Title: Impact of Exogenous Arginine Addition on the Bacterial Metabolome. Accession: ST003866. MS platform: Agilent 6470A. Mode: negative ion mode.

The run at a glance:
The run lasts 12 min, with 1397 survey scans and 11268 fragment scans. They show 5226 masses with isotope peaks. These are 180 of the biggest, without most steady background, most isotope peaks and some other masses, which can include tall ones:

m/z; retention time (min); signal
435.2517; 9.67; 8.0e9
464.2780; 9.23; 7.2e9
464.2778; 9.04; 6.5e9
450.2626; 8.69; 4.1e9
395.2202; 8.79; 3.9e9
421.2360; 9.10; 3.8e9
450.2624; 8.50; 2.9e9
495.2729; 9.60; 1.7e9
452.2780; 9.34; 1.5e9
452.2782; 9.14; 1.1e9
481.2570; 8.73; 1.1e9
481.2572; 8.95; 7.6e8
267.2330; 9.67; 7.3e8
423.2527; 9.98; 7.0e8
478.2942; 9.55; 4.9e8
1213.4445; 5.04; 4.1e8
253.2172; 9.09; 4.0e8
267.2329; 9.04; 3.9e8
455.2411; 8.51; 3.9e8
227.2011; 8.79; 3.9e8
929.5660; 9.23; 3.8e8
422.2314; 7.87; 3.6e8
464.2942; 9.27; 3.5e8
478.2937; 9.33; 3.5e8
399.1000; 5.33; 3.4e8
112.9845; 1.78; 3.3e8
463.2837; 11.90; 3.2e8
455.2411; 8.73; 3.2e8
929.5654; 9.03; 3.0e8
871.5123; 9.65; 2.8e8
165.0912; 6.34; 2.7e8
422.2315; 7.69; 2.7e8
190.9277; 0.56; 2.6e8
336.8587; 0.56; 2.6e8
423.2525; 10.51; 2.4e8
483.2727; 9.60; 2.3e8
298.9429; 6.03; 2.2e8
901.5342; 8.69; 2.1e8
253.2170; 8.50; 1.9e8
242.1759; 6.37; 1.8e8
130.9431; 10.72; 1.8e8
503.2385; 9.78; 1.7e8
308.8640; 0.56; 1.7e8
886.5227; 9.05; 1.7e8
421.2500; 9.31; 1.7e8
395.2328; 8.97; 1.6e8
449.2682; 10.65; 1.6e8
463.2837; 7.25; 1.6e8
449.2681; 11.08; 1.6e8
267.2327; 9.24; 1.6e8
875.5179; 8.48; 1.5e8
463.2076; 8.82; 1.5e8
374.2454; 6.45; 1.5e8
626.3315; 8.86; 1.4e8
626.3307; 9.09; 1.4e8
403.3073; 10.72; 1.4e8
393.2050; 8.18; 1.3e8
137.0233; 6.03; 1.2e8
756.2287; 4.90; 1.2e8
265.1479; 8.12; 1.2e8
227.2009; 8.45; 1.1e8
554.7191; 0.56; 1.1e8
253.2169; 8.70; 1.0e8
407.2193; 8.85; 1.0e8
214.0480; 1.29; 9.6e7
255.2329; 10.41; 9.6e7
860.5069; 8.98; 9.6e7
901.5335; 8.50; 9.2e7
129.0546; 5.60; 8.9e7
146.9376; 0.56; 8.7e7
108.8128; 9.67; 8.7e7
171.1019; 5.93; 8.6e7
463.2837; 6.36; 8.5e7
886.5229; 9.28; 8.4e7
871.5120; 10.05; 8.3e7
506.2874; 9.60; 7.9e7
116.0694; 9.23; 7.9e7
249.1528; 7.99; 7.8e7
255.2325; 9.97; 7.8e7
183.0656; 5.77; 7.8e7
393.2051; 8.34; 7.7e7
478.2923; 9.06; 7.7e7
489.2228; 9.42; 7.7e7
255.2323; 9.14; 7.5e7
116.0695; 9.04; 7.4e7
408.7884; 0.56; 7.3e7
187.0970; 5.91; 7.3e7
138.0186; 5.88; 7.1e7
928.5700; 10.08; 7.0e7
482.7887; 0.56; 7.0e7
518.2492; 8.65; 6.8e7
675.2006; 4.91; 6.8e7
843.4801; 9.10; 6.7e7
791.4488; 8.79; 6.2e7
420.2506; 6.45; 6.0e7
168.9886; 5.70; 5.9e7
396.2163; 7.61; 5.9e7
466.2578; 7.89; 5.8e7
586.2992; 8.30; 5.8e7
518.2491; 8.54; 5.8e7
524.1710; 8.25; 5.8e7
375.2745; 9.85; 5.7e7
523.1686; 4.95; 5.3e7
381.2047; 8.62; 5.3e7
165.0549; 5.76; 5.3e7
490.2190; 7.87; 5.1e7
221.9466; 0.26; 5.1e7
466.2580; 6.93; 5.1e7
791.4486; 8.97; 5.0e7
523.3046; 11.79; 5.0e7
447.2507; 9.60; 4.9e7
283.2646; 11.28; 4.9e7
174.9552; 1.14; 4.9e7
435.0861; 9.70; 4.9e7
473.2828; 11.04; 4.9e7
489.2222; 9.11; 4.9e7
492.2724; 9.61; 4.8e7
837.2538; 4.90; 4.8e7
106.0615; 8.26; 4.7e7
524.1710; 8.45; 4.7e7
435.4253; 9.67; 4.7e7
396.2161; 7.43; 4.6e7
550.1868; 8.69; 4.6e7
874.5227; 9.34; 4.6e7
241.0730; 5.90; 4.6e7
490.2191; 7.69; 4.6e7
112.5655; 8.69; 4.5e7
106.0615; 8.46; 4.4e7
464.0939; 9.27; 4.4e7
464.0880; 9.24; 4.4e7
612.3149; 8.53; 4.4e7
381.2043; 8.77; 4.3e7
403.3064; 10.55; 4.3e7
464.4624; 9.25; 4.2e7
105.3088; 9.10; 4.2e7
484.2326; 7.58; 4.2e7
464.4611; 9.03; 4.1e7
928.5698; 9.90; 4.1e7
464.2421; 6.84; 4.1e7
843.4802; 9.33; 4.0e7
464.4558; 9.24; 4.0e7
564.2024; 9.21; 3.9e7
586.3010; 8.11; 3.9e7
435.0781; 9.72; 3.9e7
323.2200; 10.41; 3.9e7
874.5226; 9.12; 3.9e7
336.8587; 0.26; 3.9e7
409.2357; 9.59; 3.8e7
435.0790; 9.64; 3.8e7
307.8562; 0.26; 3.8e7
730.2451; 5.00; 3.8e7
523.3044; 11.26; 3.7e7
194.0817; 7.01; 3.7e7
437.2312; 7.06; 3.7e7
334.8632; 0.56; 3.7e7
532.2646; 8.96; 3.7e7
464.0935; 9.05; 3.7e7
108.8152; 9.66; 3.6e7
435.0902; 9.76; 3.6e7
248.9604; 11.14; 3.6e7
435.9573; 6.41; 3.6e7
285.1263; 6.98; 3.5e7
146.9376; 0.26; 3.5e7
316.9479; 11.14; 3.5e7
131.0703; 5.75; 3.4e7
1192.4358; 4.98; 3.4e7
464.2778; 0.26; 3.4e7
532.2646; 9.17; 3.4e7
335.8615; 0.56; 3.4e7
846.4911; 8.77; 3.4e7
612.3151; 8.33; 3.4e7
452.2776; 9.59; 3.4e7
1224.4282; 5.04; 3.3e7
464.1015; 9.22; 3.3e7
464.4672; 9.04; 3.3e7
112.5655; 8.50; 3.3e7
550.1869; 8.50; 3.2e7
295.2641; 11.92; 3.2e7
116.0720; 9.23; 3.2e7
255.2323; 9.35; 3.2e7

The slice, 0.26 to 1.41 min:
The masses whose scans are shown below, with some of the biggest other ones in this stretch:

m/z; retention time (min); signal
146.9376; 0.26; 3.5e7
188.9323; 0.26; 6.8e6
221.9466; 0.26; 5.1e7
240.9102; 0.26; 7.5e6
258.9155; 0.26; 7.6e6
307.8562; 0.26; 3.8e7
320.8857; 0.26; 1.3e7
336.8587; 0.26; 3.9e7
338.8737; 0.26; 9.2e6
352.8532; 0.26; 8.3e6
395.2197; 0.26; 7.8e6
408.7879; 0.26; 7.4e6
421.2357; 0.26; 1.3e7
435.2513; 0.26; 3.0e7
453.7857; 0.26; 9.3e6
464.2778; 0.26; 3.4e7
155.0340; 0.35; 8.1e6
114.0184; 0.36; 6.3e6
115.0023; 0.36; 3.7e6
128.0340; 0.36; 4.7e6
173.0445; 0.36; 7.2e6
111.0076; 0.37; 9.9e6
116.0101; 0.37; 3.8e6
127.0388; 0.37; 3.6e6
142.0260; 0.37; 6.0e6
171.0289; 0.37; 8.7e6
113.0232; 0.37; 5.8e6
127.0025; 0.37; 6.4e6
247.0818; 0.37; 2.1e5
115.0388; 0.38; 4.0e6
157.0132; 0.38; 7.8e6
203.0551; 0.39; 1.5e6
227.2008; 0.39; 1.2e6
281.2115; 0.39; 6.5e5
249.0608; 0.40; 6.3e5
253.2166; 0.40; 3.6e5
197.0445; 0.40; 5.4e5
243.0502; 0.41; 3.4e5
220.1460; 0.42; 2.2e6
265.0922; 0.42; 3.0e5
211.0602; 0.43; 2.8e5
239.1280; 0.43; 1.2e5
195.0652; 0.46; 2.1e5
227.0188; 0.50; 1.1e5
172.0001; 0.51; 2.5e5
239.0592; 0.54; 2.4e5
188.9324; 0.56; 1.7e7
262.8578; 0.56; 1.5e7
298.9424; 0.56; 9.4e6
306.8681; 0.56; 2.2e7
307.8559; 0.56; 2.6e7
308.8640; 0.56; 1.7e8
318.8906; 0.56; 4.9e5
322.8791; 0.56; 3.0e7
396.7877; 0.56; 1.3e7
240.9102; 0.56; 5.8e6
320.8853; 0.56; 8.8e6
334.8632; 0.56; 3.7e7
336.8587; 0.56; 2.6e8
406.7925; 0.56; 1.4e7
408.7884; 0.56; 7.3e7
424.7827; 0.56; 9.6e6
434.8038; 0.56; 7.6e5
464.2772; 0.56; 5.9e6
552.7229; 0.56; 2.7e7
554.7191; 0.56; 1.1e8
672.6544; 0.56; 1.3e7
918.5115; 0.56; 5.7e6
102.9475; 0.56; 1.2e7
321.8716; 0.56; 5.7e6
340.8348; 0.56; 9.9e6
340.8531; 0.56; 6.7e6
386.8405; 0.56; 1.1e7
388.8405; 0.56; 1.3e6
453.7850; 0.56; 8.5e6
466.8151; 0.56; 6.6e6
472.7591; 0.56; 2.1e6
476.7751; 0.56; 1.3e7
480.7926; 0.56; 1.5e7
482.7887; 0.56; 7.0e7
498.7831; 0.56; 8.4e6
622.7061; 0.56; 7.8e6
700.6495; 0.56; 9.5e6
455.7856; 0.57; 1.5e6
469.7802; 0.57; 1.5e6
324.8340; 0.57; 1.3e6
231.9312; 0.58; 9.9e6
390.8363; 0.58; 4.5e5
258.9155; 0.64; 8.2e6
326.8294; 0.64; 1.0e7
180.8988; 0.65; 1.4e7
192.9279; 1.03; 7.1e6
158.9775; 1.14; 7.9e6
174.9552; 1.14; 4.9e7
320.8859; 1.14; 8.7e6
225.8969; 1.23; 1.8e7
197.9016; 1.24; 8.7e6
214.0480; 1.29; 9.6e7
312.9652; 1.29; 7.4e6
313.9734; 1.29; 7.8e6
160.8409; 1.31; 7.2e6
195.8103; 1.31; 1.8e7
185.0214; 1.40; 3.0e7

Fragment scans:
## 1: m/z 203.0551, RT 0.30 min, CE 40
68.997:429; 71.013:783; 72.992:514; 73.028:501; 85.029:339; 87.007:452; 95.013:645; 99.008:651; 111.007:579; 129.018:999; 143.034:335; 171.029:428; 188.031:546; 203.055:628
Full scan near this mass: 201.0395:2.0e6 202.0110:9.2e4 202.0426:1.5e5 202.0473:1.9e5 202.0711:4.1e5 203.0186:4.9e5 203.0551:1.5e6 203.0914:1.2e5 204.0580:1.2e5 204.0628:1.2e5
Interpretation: Ion formula probably C8H11O6-. (p = 0.88).
Peak assignments: 68.997: C3HO2- (C5H10O4 lost); 71.013: C3H3O2- (C5H8O4 lost); 72.992: C2HO3- (C6H10O3 lost); 73.028: C3H5O2- (C5H6O4 lost); 85.029: C4H5O2- (C4H6O4 lost); 87.007: C3H3O3- (C5H8O3 lost); 95.013: C5H3O2- (C3H8O4 lost); 99.008: C4H3O3- (C4H8O3 lost); 111.007: C5H3O3- (C3H8O3 lost); 129.018: C5H5O4- (C3H6O2 lost); 143.034: C6H7O4- (C2H4O2 lost); 171.029: C7H7O5- (CH4O lost); 188.031: C7H8O6-•; 203.055: C8H11O6- (precursor)

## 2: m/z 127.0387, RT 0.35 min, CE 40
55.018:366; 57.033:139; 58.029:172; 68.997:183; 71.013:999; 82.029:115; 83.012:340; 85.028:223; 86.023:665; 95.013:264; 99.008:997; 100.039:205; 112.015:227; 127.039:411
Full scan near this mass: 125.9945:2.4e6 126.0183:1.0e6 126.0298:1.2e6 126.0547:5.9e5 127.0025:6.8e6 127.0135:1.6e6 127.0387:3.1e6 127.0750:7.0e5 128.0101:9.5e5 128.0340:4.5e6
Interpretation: Composition C6H7O3-; not identified further. (p = 0.91).
Peak assignments: 55.018: C3H3O- (C3H4O2 lost); 57.033: C3H5O- (C3H2O2 lost); 68.997: C3HO2- (C3H6O lost); 71.013: C3H3O2- (C3H4O lost); 83.012: C4H3O2- (C2H4O lost); 85.028: C4H5O2- (C2H2O lost); 95.013: C5H3O2- (CH4O lost); 99.008: C4H3O3- (C2H4 lost); 112.015: C5H4O3-•; 127.039: C6H7O3- (precursor)

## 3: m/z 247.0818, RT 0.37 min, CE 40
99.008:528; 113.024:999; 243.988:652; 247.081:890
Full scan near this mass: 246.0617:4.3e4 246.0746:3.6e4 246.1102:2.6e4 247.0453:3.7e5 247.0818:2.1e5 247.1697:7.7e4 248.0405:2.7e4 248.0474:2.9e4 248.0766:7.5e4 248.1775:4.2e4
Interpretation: Composition C10H15O7-; not identified further. (p = 0.93).
Peak assignments: 99.008: C4H3O3- (C6H12O4 lost); 113.024: C5H5O3- (C5H10O4 lost); 247.081: C10H15O7- (precursor)

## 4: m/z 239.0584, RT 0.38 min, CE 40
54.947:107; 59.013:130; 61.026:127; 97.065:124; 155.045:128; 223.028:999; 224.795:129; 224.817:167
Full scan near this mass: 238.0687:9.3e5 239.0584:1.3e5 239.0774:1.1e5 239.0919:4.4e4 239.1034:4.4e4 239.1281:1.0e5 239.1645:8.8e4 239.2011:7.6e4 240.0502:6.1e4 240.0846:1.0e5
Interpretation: Ranked ion formulas (unconfirmed): C11H12ClN2O2- 0.44. The spectrum may be mixed.

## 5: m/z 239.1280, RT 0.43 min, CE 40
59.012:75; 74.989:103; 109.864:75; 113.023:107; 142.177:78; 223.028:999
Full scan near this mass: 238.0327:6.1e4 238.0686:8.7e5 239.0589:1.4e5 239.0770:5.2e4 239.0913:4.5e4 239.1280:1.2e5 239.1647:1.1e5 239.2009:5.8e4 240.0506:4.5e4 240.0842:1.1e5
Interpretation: Not annotated. The spectrum may be mixed.

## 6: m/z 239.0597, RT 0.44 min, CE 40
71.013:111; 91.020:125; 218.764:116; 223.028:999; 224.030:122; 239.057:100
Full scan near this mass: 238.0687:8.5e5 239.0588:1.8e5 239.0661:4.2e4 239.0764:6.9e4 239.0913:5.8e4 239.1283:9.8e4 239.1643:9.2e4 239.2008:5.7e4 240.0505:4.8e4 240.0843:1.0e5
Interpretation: Ranked ion formulas (unconfirmed): C9H11N4O2S- 0.54. Top candidate: [M-H]- of C9H12N4O2S. Under C9H11N4O2S-: assigned ions: 223.028 C8H7N4O2S-, 71.013 C3H3O2-. The spectrum may be mixed.

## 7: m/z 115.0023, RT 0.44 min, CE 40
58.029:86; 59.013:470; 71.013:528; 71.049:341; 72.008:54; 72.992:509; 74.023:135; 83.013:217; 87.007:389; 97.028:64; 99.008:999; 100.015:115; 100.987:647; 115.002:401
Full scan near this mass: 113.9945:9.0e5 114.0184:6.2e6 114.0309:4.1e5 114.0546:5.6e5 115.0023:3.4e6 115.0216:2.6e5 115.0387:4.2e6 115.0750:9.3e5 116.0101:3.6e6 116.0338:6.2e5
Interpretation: Ion formula probably C4H3O4-. (p = 0.77) The spectrum may be mixed.
Peak assignments: 59.013: C2H3O2- (C2O2 lost); 71.013: C3H3O2- (CO2 lost); 72.992: C2HO3- (C2H2O lost); 87.007: C3H3O3- (CO lost); 100.987: C3HO4- (CH2 lost); 115.002: C4H3O4- (precursor)

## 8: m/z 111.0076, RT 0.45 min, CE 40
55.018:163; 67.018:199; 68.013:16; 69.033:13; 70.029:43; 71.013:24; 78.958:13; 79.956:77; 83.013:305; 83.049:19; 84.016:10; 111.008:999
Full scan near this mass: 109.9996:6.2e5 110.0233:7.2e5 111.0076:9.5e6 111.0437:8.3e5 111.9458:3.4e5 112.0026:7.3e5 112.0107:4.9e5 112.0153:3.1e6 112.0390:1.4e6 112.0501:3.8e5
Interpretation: Ion formula probably C5H3O3-. (p = 0.75).
Peak assignments: 55.018: C3H3O- (C2O2 lost); 67.018: C4H3O- (CO2 lost); 83.013: C4H3O2- (CO lost); 111.008: C5H3O3- (precursor)
Ranked candidates for C5H4O3 [M-H]-: 3-hydroxy-2H-pyran-2-one, O=c1occcc1O: 0.17; 3-Hydroxy-4H-pyran-4-one, O=c1ccocc1O: 0.09; 2-oxopenta-3,4-dienoic acid, C=C=CC(=O)C(=O)O: 0.03; other: 0.71

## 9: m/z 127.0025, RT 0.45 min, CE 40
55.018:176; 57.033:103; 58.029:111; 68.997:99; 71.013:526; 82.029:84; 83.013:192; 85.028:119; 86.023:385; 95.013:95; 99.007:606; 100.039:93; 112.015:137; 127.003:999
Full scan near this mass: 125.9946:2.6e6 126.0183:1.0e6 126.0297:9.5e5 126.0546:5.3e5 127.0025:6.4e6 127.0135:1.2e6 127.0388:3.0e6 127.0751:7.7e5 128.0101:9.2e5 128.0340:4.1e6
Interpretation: C5H3O4-; most likely C5H4O4 as [M-H]-. No structure assigned. (p = 0.81) The spectrum may be mixed.
Peak assignments: 55.018: C3H3O- (C2O3 lost); 68.997: C3HO2- (C2H2O2 lost); 71.013: C3H3O2- (C2O2 lost); 83.013: C4H3O2- (CO2 lost); 99.007: C4H3O3- (CO lost); 127.003: C5H3O4- (precursor)

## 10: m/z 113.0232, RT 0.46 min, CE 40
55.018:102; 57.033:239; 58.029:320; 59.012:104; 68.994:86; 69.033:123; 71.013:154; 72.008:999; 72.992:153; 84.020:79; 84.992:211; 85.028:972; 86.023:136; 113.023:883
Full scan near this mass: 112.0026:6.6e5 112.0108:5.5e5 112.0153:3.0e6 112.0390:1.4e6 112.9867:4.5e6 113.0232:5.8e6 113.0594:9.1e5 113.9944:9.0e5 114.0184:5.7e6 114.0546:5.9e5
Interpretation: Losses from the precursor: CO to 85.028. The spectrum may be mixed.

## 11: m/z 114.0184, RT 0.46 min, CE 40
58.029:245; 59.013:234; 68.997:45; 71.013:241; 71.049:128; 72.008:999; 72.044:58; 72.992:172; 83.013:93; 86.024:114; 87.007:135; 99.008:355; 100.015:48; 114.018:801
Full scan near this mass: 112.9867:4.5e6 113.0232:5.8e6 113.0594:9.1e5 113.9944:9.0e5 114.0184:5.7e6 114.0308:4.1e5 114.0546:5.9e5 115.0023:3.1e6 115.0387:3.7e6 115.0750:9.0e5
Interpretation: Losses from the precursor: HCN to 87.007, CO to 86.024, C2H2O to 72.008, HNCO to 71.013.

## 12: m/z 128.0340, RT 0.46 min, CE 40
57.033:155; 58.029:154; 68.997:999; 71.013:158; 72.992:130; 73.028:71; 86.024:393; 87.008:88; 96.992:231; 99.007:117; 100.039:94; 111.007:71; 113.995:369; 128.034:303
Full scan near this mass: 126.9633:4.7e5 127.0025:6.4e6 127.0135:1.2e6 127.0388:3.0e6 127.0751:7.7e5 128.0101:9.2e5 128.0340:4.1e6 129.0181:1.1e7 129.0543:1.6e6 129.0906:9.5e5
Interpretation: Ion formula probably C5H6NO3-. (p = 0.77).
Peak assignments: 57.033: C3H5O- (C2HNO2 lost); 58.029: C2H4NO- (C3H2O2 lost); 68.997: C3HO2- (C2H5NO lost); 71.013: C3H3O2- (C2H3NO lost); 72.992: C2HO3- (C3H5N lost); 73.028: C3H5O2- (C2HNO lost); 86.024: C3H4NO2- (C2H2O lost); 87.008: C3H3O3- (C2H3N lost); 96.992: C4HO3- (CH5N lost); 99.007: C4H3O3- (CH3N lost); 100.039: C4H6NO2- (CO lost); 111.007: C5H3O3- (NH3 lost); 128.034: C5H6NO3- (precursor)

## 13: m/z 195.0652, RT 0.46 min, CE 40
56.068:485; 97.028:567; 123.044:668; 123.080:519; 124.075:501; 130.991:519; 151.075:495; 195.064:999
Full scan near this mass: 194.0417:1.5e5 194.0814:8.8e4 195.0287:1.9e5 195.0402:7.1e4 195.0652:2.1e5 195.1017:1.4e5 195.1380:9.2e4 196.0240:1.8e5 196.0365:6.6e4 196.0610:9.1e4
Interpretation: Ion formula probably C10H11O4-. (p = 0.62) The spectrum may be mixed.
Peak assignments: 97.028: C5H5O2- (C5H6O2 lost); 123.044: C7H7O2- (C3H4O2 lost); 123.080: C8H11O- (C2O3 lost); 151.075: C9H11O2- (CO2 lost); 195.064: C10H11O4- (precursor)

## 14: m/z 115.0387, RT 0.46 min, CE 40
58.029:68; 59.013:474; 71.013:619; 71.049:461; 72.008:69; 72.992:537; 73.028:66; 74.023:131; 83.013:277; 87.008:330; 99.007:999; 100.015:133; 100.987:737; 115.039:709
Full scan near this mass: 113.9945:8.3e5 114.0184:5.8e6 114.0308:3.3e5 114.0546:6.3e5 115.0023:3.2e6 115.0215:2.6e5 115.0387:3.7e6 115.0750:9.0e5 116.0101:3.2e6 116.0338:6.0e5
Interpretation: Ion formula probably C5H7O3-. (p = 0.77) The spectrum may be mixed.
Peak assignments: 59.013: C2H3O2- (C3H4O lost); 71.013: C3H3O2- (C2H4O lost); 71.049: C4H7O- (CO2 lost); 72.992: C2HO3- (C3H6 lost); 73.028: C3H5O2- (C2H2O lost); 83.013: C4H3O2- (CH4O lost); 87.008: C3H3O3- (C2H4 lost); 99.007: C4H3O3- (CH4 lost); 115.039: C5H7O3- (precursor)

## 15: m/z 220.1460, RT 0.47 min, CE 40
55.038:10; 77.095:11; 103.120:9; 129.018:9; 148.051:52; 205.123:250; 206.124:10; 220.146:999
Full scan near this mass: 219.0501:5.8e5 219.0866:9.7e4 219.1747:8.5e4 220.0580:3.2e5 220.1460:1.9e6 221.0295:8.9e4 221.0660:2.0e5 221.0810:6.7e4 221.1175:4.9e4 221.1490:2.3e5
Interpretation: Ranked ion formulas (unconfirmed): C12H18N3O- 0.41.

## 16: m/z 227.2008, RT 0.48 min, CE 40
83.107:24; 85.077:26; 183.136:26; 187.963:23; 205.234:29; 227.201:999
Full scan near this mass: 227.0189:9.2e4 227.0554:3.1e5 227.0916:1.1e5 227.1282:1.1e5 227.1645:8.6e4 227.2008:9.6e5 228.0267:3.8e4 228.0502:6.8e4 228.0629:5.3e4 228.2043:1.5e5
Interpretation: Ion formula probably C14H27O2-.

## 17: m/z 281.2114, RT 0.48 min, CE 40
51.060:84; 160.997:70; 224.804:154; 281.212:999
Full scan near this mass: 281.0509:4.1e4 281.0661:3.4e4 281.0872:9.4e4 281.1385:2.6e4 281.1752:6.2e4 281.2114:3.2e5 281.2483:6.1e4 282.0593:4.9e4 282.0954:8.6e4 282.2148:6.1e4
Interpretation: Ion formula probably C17H29O3-. This scan alone may not settle the call. The spectrum may be mixed.

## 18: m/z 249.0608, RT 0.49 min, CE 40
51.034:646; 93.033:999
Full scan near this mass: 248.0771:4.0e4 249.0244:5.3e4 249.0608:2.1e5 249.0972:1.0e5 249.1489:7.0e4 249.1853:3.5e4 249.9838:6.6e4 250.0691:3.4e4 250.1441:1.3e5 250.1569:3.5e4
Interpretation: Ion formula probably C9H13O8-. This scan alone may not settle the call. (p = 0.82) The spectrum may be mixed.
Peak assignments: 93.033: C6H5O- (C3H8O7 lost)

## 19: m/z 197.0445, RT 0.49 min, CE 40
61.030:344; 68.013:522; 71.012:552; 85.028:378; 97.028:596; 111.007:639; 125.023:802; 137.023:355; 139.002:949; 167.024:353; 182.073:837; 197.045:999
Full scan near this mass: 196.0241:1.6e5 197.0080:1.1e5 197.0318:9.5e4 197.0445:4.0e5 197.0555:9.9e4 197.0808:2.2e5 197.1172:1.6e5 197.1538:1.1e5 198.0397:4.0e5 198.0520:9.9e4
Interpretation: Ion formula probably C9H9O5-. (p = 0.82) The spectrum may be mixed.
Peak assignments: 61.030: C2H5O2- (C7H4O3 lost); 71.012: C3H3O2- (C6H6O3 lost); 97.028: C5H5O2- (C4H4O3 lost); 111.007: C5H3O3- (C4H6O2 lost); 125.023: C6H5O3- (C3H4O2 lost); 137.023: C7H5O3- (C2H4O2 lost); 197.045: C9H9O5- (precursor)

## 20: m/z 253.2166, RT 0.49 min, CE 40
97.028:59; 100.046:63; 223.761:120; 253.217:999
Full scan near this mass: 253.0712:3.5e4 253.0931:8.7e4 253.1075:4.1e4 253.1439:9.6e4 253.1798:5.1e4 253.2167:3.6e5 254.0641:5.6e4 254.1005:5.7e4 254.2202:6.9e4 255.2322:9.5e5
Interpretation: Ion formula probably C16H29O2-. This scan alone may not settle the call.

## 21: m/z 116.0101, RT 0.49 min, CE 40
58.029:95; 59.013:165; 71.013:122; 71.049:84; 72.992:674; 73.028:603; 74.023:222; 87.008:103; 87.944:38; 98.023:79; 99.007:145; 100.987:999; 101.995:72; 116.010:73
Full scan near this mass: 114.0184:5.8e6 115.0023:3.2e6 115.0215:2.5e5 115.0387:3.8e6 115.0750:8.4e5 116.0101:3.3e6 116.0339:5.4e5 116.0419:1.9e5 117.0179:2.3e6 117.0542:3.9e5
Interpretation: Ion formula probably C2H2N3O3-. Much of the strong signal is not assigned to this ion.

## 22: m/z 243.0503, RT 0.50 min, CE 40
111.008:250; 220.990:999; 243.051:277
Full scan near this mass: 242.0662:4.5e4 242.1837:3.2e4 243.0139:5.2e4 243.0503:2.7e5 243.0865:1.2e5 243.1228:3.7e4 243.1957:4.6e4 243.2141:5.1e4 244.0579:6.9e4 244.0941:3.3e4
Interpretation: Ion formula probably C10H11O7-. This ion alone may not settle the call. The spectrum may be mixed.

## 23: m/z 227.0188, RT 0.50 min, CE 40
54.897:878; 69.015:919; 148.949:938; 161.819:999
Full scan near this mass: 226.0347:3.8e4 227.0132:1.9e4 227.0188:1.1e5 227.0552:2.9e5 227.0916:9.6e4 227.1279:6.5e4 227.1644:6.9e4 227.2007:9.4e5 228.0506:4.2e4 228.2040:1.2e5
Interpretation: Reads as inorganic or metal-containing ion. (p = 0.65) The spectrum may be mixed.

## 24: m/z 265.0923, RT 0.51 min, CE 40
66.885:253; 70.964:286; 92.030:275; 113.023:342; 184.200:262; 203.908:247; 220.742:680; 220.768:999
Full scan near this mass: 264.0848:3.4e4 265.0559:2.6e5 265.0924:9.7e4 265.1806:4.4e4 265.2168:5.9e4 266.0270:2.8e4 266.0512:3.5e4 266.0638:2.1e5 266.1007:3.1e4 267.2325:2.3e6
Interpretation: Ion formula probably C10H17O8-. This scan alone may not settle the call. Much of the strong signal is not assigned to this ion. The spectrum may be mixed.

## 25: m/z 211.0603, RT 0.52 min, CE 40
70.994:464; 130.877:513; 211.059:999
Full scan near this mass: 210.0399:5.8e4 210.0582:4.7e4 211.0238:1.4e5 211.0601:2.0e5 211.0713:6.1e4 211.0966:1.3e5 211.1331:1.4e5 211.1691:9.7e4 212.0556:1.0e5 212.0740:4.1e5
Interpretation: Ion formula probably C10H11O5-. This ion alone may not settle the call. The spectrum may be mixed.

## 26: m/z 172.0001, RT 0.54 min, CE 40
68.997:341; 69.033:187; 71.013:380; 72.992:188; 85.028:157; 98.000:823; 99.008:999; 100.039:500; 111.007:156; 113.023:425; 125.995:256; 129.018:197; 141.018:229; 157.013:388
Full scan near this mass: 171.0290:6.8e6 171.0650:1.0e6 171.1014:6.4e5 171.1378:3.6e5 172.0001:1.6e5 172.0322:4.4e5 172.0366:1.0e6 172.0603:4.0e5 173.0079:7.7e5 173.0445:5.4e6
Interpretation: Losses from the precursor: C2H2O3 to 98.000. The spectrum may be mixed.

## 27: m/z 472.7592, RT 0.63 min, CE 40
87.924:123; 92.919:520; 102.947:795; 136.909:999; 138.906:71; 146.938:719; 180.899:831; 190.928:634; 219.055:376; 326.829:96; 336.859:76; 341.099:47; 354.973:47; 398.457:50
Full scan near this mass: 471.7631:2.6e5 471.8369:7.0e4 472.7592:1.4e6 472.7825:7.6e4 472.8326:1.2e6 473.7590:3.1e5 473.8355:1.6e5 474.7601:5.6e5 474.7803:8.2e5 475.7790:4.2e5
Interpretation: Reads as inorganic or metal-containing ion. (p = 0.80)

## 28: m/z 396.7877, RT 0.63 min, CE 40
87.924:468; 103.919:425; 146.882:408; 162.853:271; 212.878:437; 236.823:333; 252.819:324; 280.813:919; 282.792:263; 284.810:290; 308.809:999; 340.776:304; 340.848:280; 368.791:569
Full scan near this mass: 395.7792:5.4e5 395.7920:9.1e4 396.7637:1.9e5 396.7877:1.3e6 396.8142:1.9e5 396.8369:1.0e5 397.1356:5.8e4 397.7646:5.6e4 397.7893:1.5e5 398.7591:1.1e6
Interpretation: Reads as inorganic or metal-containing ion. (p = 0.80)

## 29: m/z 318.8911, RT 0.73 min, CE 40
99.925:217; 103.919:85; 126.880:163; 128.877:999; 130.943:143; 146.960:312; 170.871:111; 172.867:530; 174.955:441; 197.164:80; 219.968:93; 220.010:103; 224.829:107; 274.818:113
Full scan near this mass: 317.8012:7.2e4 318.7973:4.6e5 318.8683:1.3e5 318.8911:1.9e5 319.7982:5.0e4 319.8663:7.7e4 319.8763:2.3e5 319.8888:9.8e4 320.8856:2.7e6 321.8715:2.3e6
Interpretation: Reads as inorganic or metal-containing ion. (p = 0.65) The spectrum may be mixed.

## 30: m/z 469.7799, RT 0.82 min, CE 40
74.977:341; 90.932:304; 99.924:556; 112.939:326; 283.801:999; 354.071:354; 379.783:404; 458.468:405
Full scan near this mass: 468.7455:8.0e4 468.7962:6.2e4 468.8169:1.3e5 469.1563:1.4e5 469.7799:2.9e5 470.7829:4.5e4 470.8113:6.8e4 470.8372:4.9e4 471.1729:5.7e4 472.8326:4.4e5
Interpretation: Reads as inorganic or metal-containing ion. (p = 0.65)

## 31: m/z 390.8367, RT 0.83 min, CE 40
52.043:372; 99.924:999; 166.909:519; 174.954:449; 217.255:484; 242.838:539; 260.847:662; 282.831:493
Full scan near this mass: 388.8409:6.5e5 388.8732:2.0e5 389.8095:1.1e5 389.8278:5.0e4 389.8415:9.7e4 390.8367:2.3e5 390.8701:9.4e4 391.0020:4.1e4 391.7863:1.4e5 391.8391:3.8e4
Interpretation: Reads as inorganic or metal-containing ion. (p = 0.65)

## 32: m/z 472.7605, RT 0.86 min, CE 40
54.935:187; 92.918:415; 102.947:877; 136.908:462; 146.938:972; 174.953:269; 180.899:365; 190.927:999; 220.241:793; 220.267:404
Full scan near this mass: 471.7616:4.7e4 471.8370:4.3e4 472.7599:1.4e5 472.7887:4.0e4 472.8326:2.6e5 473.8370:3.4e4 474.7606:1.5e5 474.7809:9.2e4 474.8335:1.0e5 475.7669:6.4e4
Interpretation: Reads as inorganic or metal-containing ion. (p = 0.80) The spectrum may be mixed.

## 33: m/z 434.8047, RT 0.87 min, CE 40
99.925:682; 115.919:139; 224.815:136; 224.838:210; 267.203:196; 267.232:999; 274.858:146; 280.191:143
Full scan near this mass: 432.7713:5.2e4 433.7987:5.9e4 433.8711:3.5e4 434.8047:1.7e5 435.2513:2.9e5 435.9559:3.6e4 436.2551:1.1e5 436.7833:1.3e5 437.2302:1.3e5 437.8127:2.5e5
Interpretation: Reads as inorganic or metal-containing ion. (p = 0.80) The spectrum may be mixed.

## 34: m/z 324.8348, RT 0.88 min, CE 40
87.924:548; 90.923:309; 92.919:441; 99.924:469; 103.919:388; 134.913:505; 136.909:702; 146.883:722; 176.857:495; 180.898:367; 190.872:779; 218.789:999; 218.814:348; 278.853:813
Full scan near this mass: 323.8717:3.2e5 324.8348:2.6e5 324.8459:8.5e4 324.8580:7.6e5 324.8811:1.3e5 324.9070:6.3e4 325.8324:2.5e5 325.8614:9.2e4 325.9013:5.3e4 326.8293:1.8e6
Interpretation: Reads as inorganic or metal-containing ion. (p = 0.80) The spectrum may be mixed.

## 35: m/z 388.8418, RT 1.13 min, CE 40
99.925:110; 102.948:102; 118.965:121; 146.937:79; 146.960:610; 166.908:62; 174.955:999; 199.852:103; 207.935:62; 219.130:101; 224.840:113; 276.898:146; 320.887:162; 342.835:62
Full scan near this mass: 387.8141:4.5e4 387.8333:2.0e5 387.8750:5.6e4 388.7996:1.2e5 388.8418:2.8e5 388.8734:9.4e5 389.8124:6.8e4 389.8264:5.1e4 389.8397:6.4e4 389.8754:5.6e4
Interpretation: Reads as inorganic or metal-containing ion. (p = 0.80) The spectrum may be mixed.

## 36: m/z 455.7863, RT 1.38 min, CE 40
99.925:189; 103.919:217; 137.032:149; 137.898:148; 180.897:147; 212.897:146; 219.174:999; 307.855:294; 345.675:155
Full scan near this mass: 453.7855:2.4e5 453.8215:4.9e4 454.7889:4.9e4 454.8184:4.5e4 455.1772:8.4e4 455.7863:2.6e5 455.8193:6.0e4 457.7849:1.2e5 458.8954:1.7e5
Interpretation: Reads as inorganic or metal-containing ion. (p = 0.65)

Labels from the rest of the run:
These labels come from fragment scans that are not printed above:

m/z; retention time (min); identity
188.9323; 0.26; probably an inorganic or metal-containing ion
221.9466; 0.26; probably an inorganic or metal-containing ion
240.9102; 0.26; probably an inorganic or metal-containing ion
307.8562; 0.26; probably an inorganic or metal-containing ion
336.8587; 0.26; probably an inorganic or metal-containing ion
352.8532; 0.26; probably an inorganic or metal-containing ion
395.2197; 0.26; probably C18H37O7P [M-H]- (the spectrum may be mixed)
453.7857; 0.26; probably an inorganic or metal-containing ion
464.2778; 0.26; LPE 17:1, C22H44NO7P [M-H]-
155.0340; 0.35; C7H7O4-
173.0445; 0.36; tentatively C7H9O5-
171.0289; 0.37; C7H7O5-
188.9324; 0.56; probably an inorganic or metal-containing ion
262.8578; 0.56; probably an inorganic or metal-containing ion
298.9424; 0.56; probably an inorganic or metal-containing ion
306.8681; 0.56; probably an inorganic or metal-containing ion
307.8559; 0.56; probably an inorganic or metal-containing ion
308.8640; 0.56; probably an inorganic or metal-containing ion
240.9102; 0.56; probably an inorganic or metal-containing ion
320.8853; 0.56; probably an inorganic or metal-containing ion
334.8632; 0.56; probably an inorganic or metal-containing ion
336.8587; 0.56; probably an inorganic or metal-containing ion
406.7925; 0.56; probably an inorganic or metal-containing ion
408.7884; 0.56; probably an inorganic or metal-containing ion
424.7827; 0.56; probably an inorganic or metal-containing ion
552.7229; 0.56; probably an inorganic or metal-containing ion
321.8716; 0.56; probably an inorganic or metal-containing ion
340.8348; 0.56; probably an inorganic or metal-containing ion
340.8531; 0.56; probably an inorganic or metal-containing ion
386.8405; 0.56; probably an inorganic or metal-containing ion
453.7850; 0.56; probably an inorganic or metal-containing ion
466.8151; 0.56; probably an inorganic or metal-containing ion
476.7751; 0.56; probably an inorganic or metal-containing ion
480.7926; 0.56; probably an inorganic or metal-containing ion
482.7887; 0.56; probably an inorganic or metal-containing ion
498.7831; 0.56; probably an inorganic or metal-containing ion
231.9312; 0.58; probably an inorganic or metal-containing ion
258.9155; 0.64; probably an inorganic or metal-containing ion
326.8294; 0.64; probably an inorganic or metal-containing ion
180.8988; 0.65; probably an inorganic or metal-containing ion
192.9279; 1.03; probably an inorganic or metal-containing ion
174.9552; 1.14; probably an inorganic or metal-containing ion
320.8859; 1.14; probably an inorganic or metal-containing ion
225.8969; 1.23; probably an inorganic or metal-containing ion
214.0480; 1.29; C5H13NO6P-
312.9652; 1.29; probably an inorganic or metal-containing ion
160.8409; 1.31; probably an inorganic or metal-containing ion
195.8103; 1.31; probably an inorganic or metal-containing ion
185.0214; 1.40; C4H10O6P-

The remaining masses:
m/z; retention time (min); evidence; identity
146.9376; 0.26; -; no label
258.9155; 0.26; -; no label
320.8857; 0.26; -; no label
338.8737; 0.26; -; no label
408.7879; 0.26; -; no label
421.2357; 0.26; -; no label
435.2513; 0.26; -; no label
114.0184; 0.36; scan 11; no label
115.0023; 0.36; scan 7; tentatively C4H3O4- (the spectrum may be mixed)
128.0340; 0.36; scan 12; tentatively C5H6NO3-
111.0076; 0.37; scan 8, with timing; probably [M-H]- of the molecule that gives 171.0289 (C5H4O3)
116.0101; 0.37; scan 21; tentatively C2H2N3O3- (the spectrum may be mixed)
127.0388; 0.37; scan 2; C6H7O3-
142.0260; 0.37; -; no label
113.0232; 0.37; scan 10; no label
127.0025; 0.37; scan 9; probably C5H4O4 [M-H]- (the spectrum may be mixed)
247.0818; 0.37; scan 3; C10H15O7-
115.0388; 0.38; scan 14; tentatively C5H7O3- (the spectrum may be mixed)
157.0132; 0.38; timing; probably [M+HCOO]- of the molecule that gives 171.0289 (C5H4O3)
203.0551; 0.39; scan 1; tentatively C8H11O6-
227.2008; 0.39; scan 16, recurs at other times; tentatively C14H27O2- (perhaps background, or a peak's tail)
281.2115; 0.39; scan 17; tentatively C17H29O3- (the spectrum may be mixed)
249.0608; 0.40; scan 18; tentatively C9H13O8- (the spectrum may be mixed)
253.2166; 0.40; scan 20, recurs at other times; tentatively C16H29O2- (perhaps background, or a peak's tail)
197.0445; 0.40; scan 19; tentatively C9H9O5- (the spectrum may be mixed)
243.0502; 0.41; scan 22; tentatively C10H11O7- (the spectrum may be mixed)
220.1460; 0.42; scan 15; no label
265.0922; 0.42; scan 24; tentatively C10H17O8- (the spectrum may be mixed)
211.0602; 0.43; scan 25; tentatively C10H11O5- (the spectrum may be mixed)
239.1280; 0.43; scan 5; no label
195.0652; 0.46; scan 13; tentatively C10H11O4- (the spectrum may be mixed)
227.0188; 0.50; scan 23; probably an inorganic or metal-containing ion
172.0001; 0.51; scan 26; no label
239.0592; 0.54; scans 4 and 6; no label
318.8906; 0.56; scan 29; probably an inorganic or metal-containing ion
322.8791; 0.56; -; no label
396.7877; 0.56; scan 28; probably an inorganic or metal-containing ion
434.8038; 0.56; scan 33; probably an inorganic or metal-containing ion
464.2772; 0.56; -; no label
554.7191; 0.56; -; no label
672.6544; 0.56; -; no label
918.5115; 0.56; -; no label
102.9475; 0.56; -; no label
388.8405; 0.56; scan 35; probably an inorganic or metal-containing ion
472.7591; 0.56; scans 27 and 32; probably an inorganic or metal-containing ion
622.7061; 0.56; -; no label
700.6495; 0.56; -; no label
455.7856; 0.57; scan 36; probably an inorganic or metal-containing ion
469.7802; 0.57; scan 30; probably an inorganic or metal-containing ion
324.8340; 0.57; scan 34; probably an inorganic or metal-containing ion
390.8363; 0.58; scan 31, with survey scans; probably an isotope peak of 388.8405
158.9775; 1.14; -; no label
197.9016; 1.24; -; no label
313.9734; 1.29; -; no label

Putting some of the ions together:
- At 0.37 min, 3 masses probably come from one molecule, C5H4O3: 171.0289 [M+CH3COO]-, 111.0076 [M-H]- and 157.0132 [M+HCOO]-.